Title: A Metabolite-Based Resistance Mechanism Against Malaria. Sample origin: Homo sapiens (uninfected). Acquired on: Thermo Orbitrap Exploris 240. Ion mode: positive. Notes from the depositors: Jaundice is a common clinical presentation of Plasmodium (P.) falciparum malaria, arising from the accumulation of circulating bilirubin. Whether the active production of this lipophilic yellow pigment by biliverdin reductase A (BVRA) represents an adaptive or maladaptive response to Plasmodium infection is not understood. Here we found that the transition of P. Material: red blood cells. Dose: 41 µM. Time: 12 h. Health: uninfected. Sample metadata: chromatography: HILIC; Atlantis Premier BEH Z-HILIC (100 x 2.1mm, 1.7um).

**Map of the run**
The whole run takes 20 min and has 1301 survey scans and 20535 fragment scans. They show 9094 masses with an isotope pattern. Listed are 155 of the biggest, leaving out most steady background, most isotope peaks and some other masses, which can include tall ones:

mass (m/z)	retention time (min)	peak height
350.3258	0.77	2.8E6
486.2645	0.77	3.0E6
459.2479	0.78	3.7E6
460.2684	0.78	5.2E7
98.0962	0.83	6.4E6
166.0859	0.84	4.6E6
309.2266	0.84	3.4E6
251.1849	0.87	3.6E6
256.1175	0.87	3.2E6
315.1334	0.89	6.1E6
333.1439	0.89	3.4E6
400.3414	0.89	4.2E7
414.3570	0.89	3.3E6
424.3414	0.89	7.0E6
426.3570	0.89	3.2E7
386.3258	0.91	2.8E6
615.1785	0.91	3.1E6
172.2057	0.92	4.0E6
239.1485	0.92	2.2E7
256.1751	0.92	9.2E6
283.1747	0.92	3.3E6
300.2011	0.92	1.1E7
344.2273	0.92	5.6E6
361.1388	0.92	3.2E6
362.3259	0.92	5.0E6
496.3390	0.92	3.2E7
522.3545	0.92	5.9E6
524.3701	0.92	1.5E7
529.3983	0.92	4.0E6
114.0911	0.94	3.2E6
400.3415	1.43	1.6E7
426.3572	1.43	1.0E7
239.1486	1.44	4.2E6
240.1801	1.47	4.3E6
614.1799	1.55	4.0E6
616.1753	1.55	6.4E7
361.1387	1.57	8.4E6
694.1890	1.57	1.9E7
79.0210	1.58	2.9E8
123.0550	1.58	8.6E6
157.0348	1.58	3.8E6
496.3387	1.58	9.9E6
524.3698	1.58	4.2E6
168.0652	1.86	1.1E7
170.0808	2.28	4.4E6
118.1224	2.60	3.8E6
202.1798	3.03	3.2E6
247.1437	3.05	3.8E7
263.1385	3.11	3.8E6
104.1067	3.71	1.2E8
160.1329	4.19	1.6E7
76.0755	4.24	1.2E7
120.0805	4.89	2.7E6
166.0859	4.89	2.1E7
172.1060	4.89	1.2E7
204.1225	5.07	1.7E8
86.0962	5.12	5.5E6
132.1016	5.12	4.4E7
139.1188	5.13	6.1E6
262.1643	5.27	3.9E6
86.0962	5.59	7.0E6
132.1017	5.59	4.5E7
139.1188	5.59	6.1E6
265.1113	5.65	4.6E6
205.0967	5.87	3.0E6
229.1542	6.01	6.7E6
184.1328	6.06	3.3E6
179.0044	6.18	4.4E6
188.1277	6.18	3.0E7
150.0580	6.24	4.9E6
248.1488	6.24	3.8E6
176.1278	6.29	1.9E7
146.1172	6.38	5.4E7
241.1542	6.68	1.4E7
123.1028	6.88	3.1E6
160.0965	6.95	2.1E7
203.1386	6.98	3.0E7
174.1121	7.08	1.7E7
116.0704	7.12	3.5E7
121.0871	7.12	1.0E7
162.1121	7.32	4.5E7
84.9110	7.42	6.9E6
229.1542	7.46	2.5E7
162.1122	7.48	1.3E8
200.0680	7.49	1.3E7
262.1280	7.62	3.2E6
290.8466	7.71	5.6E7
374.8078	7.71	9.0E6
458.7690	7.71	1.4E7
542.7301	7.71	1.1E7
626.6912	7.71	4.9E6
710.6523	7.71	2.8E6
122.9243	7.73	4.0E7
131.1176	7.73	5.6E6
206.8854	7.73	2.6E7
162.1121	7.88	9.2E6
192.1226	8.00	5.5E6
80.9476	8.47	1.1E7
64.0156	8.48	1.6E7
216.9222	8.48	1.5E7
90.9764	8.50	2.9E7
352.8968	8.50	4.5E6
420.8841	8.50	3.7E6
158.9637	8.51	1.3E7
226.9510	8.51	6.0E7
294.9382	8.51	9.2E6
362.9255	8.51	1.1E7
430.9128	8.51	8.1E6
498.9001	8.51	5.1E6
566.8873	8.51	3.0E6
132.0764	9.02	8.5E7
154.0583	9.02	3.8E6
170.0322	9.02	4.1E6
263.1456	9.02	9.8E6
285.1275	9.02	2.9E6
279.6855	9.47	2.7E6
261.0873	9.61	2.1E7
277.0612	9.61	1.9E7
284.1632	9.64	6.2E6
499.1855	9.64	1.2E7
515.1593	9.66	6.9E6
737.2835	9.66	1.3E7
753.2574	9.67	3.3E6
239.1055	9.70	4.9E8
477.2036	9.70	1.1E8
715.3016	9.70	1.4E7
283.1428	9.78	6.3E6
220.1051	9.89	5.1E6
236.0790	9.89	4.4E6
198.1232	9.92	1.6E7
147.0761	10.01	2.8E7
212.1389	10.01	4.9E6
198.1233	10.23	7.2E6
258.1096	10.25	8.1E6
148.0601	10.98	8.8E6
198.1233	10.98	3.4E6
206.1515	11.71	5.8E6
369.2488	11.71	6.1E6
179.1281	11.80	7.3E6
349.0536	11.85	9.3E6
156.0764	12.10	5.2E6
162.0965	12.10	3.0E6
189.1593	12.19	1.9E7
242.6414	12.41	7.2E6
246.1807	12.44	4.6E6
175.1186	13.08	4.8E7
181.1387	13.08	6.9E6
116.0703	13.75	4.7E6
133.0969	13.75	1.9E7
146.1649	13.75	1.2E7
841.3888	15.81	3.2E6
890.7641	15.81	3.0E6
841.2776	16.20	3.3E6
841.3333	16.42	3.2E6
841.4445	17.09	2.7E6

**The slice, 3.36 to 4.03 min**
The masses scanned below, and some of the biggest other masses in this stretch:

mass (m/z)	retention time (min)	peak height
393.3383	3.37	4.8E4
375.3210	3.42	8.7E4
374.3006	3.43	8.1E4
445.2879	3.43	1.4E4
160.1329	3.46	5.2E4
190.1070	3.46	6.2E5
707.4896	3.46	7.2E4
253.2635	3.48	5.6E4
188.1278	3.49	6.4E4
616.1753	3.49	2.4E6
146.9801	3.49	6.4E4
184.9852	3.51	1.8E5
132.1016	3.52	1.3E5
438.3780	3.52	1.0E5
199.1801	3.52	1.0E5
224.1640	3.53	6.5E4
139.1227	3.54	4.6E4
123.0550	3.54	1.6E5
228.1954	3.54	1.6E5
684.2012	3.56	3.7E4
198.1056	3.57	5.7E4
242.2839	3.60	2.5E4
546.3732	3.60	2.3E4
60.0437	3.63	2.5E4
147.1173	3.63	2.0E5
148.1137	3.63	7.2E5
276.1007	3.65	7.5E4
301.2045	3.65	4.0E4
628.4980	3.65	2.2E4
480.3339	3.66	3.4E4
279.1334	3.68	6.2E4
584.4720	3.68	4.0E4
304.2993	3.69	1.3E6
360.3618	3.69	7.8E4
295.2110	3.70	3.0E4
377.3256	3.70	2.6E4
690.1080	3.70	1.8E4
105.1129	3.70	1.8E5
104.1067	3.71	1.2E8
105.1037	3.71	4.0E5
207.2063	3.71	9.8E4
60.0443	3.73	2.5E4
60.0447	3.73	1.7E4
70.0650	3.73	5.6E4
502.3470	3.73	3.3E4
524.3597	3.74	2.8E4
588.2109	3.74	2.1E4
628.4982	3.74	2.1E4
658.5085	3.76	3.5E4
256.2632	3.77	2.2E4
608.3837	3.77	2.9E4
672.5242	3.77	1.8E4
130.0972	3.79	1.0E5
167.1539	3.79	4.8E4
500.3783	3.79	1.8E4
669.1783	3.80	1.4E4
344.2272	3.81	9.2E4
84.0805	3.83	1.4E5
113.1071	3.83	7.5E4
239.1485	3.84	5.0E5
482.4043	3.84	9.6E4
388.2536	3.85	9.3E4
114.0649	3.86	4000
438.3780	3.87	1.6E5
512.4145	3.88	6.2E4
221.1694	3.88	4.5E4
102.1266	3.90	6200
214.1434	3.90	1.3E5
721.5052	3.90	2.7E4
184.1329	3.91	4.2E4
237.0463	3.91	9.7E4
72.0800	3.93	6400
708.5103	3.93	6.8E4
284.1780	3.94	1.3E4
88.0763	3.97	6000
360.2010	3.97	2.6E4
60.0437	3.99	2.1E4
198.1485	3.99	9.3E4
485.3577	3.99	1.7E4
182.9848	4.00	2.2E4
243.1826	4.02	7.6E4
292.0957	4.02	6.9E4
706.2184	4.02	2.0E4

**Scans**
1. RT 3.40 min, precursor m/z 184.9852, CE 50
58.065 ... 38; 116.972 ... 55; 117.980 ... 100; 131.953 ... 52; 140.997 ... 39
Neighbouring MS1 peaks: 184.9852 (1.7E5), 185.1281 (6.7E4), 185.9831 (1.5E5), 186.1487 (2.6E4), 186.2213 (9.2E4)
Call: Reads as inorganic or metal-containing ion. Confidence 0.65.

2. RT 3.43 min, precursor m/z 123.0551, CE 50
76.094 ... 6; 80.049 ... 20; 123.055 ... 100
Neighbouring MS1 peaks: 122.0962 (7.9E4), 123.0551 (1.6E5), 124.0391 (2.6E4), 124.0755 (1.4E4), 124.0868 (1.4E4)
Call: Likely formula C6H6N2O ([M+H]+, ion C6H7N2O+). A better scan would help confirm this. Confidence 0.78.
Assigned peaks: 80.049: C5H6N+ (HNCO lost); 123.055: precursor
Ranked candidates for C6H6N2O [M+H]+: Nicotinamide, NC(=O)c1cccnc1, p=0.39; Isonicotinamide, NC(=O)c1ccncc1, p=0.11; 4H-pyrrolo[1,2-e][1,2,5]oxadiazine, C1=NOc2cccn2C1, p=0.05; something else, p=0.45

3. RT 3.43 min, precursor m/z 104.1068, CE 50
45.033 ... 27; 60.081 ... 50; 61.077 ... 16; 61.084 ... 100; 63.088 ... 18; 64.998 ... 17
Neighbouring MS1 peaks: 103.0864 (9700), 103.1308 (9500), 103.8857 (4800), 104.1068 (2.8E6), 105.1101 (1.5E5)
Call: [M]+ of C5H14NO, probably Choline, C[N+](C)(C)CCO. Some main peaks are unassigned, so the spectrum may be mixed.

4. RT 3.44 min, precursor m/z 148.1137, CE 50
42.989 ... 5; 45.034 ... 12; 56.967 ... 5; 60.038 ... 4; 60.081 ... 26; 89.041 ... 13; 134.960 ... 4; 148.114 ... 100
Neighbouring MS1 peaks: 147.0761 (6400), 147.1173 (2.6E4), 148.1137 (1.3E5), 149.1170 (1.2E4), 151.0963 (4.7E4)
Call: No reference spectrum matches. No formula scored well. Mass differences fit C3H9N to 89.041. By mass alone: 60.081 C3H10N+.

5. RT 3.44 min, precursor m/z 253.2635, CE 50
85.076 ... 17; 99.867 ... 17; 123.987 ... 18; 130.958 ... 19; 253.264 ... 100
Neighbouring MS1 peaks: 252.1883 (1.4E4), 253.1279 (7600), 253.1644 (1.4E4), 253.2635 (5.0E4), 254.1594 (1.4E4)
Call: Best ion formula, uncertain: C16H33N2+. A better scan would help confirm this.

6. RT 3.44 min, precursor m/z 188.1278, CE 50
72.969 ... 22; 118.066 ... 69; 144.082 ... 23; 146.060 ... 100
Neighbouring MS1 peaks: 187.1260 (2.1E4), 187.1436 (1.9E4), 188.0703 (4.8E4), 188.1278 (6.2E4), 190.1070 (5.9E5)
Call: Best ion formula, uncertain: C9H18NO3+. A better scan would help confirm this. Some main peaks are unassigned, so the spectrum may be mixed.

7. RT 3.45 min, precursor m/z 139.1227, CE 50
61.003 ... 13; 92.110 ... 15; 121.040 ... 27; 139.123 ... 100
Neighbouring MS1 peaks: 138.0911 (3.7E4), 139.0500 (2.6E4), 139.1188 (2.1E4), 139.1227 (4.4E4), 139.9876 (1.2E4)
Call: Best ion formula, uncertain: C8H15N2+. The spectrum may be mixed.

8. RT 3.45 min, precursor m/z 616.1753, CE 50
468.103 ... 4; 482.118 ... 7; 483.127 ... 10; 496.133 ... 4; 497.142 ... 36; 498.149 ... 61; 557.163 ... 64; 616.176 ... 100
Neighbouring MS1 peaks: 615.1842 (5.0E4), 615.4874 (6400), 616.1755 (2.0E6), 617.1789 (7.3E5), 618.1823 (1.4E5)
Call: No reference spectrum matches. Ranked ion formulas (unconfirmed): C24H36NNaO14P+ 0.28.

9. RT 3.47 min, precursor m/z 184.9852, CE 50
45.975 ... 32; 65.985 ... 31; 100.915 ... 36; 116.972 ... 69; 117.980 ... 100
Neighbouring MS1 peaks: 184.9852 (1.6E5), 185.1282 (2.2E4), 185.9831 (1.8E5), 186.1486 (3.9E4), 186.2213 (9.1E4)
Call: Reads as inorganic or metal-containing ion. Confidence 0.65.

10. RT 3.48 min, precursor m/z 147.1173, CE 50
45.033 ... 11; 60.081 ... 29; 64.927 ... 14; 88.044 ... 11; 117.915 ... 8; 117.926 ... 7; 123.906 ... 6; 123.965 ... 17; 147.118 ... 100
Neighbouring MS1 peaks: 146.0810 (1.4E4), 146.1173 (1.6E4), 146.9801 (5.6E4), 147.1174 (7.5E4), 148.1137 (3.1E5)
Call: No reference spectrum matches. No formula scored well. Mass differences fit C3H9N to 88.044.

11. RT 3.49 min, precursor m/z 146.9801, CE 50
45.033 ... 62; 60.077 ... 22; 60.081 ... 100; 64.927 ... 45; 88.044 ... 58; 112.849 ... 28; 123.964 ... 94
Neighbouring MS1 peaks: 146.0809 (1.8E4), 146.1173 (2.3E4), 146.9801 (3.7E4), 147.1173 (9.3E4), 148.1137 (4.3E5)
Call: Reads as inorganic or metal-containing ion. A better scan would help confirm this. Confidence 0.78. The spectrum may be mixed.

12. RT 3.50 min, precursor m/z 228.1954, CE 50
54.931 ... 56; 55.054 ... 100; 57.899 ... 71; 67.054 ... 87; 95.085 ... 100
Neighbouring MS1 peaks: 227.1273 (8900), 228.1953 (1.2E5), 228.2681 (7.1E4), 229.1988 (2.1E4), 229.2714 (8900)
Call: The ion is C13H26NO2+. Confidence 0.99.
Assigned peaks: 55.054: C4H7+; 67.054: C5H7+; 95.085: C7H11+

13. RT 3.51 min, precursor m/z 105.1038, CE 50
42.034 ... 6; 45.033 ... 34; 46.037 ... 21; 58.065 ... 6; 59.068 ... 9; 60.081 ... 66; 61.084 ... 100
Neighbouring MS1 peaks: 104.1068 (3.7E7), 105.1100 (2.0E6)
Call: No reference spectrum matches. No formula scored well. By mass alone: 60.081 C3H10N+, 58.065 C3H8N+, 45.033 C2H5O+. The spectrum may be mixed.

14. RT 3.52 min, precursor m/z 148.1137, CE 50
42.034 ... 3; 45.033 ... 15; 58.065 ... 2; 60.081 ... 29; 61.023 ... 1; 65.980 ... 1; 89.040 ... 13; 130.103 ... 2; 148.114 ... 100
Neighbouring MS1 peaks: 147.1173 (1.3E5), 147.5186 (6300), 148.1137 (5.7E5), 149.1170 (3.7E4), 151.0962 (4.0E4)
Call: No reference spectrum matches. No formula scored well. Mass differences fit C3H9N to 89.040. By mass alone: 60.081 C3H10N+, 58.065 C3H8N+, 42.034 C2H4N+.

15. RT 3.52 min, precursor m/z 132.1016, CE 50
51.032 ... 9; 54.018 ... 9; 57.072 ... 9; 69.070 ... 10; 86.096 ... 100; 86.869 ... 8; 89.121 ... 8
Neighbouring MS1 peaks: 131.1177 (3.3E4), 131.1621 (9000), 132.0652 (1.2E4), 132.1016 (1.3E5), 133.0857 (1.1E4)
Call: Likely formula C6H13NO2 ([M+H]+, ion C6H14NO2+). Confidence 0.98.
Assigned peaks: 69.070: C5H9+ (CH5NO2 lost); 86.096: C5H12N+ (CH2O2 lost)
Ranked candidates for C6H13NO2 [M+H]+: Leucine, CC(C)CC(N)C(=O)O, p=0.34; Isoleucine, CCC(C)C(N)C(=O)O, p=0.06; something else, p=0.60

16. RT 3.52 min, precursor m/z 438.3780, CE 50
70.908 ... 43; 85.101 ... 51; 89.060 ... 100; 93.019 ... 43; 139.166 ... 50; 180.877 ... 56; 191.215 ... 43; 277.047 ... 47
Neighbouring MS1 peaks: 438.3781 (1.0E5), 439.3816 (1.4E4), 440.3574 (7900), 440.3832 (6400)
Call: Best ion formula, uncertain: C23H52NO6+. A better scan would help confirm this. Some main peaks are unassigned, so the spectrum may be mixed.

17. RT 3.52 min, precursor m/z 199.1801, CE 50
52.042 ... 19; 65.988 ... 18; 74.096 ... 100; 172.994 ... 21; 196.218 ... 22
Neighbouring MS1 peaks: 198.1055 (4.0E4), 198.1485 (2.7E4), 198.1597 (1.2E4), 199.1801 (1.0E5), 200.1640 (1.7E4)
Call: Best ion formula, uncertain: C11H23N2O+. Confidence 0.79.
Assigned peaks: 74.096: C4H12N+

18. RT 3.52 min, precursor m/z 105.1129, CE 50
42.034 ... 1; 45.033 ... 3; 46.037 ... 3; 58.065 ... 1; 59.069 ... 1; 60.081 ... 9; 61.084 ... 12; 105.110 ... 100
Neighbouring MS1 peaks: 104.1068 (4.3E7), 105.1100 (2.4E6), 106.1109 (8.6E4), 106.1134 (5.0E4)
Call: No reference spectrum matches. No formula scored well. By mass alone: 60.081 C3H10N+, 58.065 C3H8N+.

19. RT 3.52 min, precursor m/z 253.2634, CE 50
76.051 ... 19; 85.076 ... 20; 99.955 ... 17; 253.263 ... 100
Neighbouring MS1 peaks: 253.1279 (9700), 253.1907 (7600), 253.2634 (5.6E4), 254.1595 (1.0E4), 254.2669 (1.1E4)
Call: Best ion formula, uncertain: C16H33N2+.

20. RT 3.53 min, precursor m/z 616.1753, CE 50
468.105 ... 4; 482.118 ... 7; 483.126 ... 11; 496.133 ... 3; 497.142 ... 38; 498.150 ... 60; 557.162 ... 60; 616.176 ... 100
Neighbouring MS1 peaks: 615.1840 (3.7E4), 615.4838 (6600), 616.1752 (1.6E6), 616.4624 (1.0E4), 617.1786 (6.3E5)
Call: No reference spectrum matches. Ranked ion formulas (unconfirmed): C28H30N3O13+ 0.08.

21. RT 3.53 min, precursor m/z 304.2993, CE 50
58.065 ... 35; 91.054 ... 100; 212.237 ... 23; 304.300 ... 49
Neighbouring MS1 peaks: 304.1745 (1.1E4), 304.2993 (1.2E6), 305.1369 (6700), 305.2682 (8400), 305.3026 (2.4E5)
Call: The ion is C21H38N+. Confidence 1.00.
Assigned peaks: 58.065: C3H8N+; 91.054: C7H7+; 212.237: C14H30N+ (C7H8 lost); 304.300: precursor

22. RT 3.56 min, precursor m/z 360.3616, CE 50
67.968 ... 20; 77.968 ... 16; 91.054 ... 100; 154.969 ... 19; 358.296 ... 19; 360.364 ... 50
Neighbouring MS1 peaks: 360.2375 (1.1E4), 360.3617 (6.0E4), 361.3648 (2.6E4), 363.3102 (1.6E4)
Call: The ion is C25H46N+. Confidence 0.95. Class: Benzene and substituted derivatives.
Assigned peaks: 91.054: C7H7+; 360.364: precursor

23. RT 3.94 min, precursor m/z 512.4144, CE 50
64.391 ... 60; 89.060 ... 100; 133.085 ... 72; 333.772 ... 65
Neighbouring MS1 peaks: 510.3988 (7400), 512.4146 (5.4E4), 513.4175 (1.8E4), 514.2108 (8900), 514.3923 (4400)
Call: Likely formula C26H54O8 ([M+NH4]+, ion C26H58NO8+). Confidence 0.70.
Assigned peaks: 89.060: C4H9O2+; 133.085: C6H13O3+
Ranked candidates for C26H54O8 [M+NH4]+: Dodecylheptaglycol, CCCCCCCCCCCCOCCOCCOCCOCCOCCOCCOCCO, p=0.28; CCCCCCOCCOCCOCCOCCOCCOCCOCCOCCCCCC, p=0.04; something else, p=0.68

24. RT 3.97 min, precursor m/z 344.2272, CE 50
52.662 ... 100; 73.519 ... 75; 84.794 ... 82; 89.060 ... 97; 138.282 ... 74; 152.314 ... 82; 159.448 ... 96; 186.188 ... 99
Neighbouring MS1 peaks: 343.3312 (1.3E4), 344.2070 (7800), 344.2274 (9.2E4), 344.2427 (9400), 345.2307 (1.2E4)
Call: Best ion formula, uncertain: C14H34NO8+. A better scan would help confirm this. Some main peaks are unassigned, so the spectrum may be mixed.

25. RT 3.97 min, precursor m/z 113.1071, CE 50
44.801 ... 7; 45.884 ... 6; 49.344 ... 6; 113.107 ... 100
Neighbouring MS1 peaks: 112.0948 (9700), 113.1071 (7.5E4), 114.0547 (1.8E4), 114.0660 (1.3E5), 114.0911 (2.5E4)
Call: The ion is C6H13N2+. A better scan would help confirm this.

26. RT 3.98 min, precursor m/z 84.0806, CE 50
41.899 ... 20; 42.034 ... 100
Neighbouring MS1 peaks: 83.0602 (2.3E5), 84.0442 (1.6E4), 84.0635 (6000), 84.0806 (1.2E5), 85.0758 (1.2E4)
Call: The ion is C5H10N+. A better scan would help confirm this. Confidence 0.97.
Assigned peaks: 42.034: C2H4N+ (C3H6 lost)

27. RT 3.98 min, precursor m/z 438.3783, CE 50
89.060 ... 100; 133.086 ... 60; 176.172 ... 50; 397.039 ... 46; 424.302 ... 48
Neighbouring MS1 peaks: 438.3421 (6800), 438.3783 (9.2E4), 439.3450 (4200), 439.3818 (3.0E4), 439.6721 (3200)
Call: Likely formula C23H48O6 ([M+NH4]+, ion C23H52NO6+). A better scan would help confirm this. Confidence 0.84.
Ranked candidates for C23H48O6 [M+NH4]+: 2-[2-[2-[2-(2-tridecoxyethoxy)ethoxy]ethoxy]ethoxy]ethanol, CCCCCCCCCCCCCOCCOCCOCCOCCOCCO, p=0.10; CCCCCCCCCCCC(C)OCCOCCOCCOCCOCCO (in silico), p=0.06; CCCCCCCC(CCCCC)OCCOCCOCCOCCOCCO, p=0.03; something else, p=0.81

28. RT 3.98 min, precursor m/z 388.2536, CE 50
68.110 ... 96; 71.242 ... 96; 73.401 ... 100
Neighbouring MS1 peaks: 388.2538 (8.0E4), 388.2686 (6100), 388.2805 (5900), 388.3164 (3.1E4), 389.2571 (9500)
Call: Best ion formula, uncertain: C16H38NO9+. A better scan would help confirm this. Some main peaks are unassigned, so the spectrum may be mixed.

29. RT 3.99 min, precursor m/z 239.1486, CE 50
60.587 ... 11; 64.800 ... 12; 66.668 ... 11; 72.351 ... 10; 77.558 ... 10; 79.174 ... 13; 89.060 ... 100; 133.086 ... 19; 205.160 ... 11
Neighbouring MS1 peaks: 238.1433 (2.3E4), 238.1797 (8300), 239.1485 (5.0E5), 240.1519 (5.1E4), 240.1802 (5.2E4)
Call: Tentatively pentaethylene glycol, OCCOCCOCCOCCOCCO (C10H22O6, [M+H]+). Confidence 0.52.
Assigned peaks: 89.060: C4H9O2+; 133.086: C6H13O3+
Ranked candidates for C10H22O6 [M+H]+: pentaethylene glycol, OCCOCCOCCOCCOCCO, p=0.52; something else, p=0.48

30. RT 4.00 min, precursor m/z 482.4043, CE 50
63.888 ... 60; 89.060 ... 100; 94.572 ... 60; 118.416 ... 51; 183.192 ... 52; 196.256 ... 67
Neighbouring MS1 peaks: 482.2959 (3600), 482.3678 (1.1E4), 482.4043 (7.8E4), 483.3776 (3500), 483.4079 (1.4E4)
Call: Best ion formula, uncertain: C25H56NO7+. A better scan would help confirm this. Some main peaks are unassigned, so the spectrum may be mixed.

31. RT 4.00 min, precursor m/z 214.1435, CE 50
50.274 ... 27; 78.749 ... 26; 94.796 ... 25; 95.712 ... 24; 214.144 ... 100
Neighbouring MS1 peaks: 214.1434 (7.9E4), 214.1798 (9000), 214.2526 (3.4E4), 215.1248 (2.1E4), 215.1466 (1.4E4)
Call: Best ion formula, uncertain: C11H20NO3+. A better scan would help confirm this.

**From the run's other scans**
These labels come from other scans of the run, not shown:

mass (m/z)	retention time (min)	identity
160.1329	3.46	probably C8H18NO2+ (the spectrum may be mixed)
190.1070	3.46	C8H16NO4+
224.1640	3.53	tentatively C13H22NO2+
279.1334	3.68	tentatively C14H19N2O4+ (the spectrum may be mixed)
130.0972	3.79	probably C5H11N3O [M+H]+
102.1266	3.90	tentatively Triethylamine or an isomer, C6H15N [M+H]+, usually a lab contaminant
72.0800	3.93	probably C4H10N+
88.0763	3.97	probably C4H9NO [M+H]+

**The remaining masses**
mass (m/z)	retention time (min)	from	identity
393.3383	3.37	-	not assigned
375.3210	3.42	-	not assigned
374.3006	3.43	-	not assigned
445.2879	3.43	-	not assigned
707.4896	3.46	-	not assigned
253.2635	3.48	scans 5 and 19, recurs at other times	tentatively C16H33N2+ (perhaps background, or a peak's tail)
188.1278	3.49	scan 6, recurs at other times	tentatively C9H18NO3+ (the spectrum may be mixed) (perhaps background, or a peak's tail)
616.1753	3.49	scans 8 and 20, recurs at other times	not assigned (perhaps background, or a peak's tail)
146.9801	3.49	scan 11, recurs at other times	probably an inorganic or metal-containing ion (perhaps background, or a peak's tail)
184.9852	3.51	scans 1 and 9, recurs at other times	probably an inorganic or metal-containing ion (perhaps background, or a peak's tail)
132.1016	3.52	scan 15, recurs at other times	probably C6H13NO2 [M+H]+ (perhaps background, or a peak's tail)
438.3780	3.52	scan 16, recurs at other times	tentatively C23H52NO6+ (the spectrum may be mixed) (perhaps background, or a peak's tail)
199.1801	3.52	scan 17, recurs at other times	tentatively C11H23N2O+ (perhaps background, or a peak's tail)
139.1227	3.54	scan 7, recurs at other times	tentatively C8H15N2+ (the spectrum may be mixed) (perhaps background, or a peak's tail)
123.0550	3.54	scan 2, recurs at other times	probably C6H6N2O [M+H]+ (perhaps background, or a peak's tail)
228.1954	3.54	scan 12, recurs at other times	C13H26NO2+ (perhaps background, or a peak's tail)
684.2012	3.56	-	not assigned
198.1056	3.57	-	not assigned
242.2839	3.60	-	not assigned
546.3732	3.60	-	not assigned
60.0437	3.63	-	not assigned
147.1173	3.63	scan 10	not assigned
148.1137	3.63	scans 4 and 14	not assigned
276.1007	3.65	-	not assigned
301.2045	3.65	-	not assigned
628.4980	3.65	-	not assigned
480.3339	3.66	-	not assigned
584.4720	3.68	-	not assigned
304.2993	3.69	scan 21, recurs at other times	C21H38N+ (perhaps background, or a peak's tail)
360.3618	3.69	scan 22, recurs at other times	C25H46N+ (perhaps background, or a peak's tail)
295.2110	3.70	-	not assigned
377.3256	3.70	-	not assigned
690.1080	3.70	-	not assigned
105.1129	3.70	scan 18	not assigned
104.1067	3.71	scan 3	likely Choline, C5H14NO [M]+ (the spectrum may be mixed)
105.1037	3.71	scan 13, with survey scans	probably an isotope peak of 104.1067
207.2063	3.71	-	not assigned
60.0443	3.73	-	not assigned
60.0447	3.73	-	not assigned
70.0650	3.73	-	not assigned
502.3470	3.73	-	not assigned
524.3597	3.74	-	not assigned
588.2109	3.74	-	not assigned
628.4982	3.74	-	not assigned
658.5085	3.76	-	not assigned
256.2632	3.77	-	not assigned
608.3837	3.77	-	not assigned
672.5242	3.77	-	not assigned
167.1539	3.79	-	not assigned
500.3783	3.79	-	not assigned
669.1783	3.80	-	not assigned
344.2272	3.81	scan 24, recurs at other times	tentatively C14H34NO8+ (the spectrum may be mixed) (perhaps background, or a peak's tail)
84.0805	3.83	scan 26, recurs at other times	probably C5H10N+ (perhaps background, or a peak's tail)
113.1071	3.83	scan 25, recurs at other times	probably C6H13N2+ (perhaps background, or a peak's tail)
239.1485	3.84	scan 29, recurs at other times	tentatively pentaethylene glycol, C10H22O6 [M+H]+, usually a lab contaminant (perhaps background, or a peak's tail)
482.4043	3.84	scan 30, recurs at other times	tentatively C25H56NO7+ (the spectrum may be mixed) (perhaps background, or a peak's tail)
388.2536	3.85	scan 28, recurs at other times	tentatively C16H38NO9+ (the spectrum may be mixed) (perhaps background, or a peak's tail)
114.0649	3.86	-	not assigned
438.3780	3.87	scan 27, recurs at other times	probably C23H48O6 [M+NH4]+ (perhaps background, or a peak's tail)
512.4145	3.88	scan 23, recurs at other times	probably C26H54O8 [M+NH4]+ (perhaps background, or a peak's tail)
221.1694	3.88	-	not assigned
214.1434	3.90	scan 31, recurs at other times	tentatively C11H20NO3+ (perhaps background, or a peak's tail)
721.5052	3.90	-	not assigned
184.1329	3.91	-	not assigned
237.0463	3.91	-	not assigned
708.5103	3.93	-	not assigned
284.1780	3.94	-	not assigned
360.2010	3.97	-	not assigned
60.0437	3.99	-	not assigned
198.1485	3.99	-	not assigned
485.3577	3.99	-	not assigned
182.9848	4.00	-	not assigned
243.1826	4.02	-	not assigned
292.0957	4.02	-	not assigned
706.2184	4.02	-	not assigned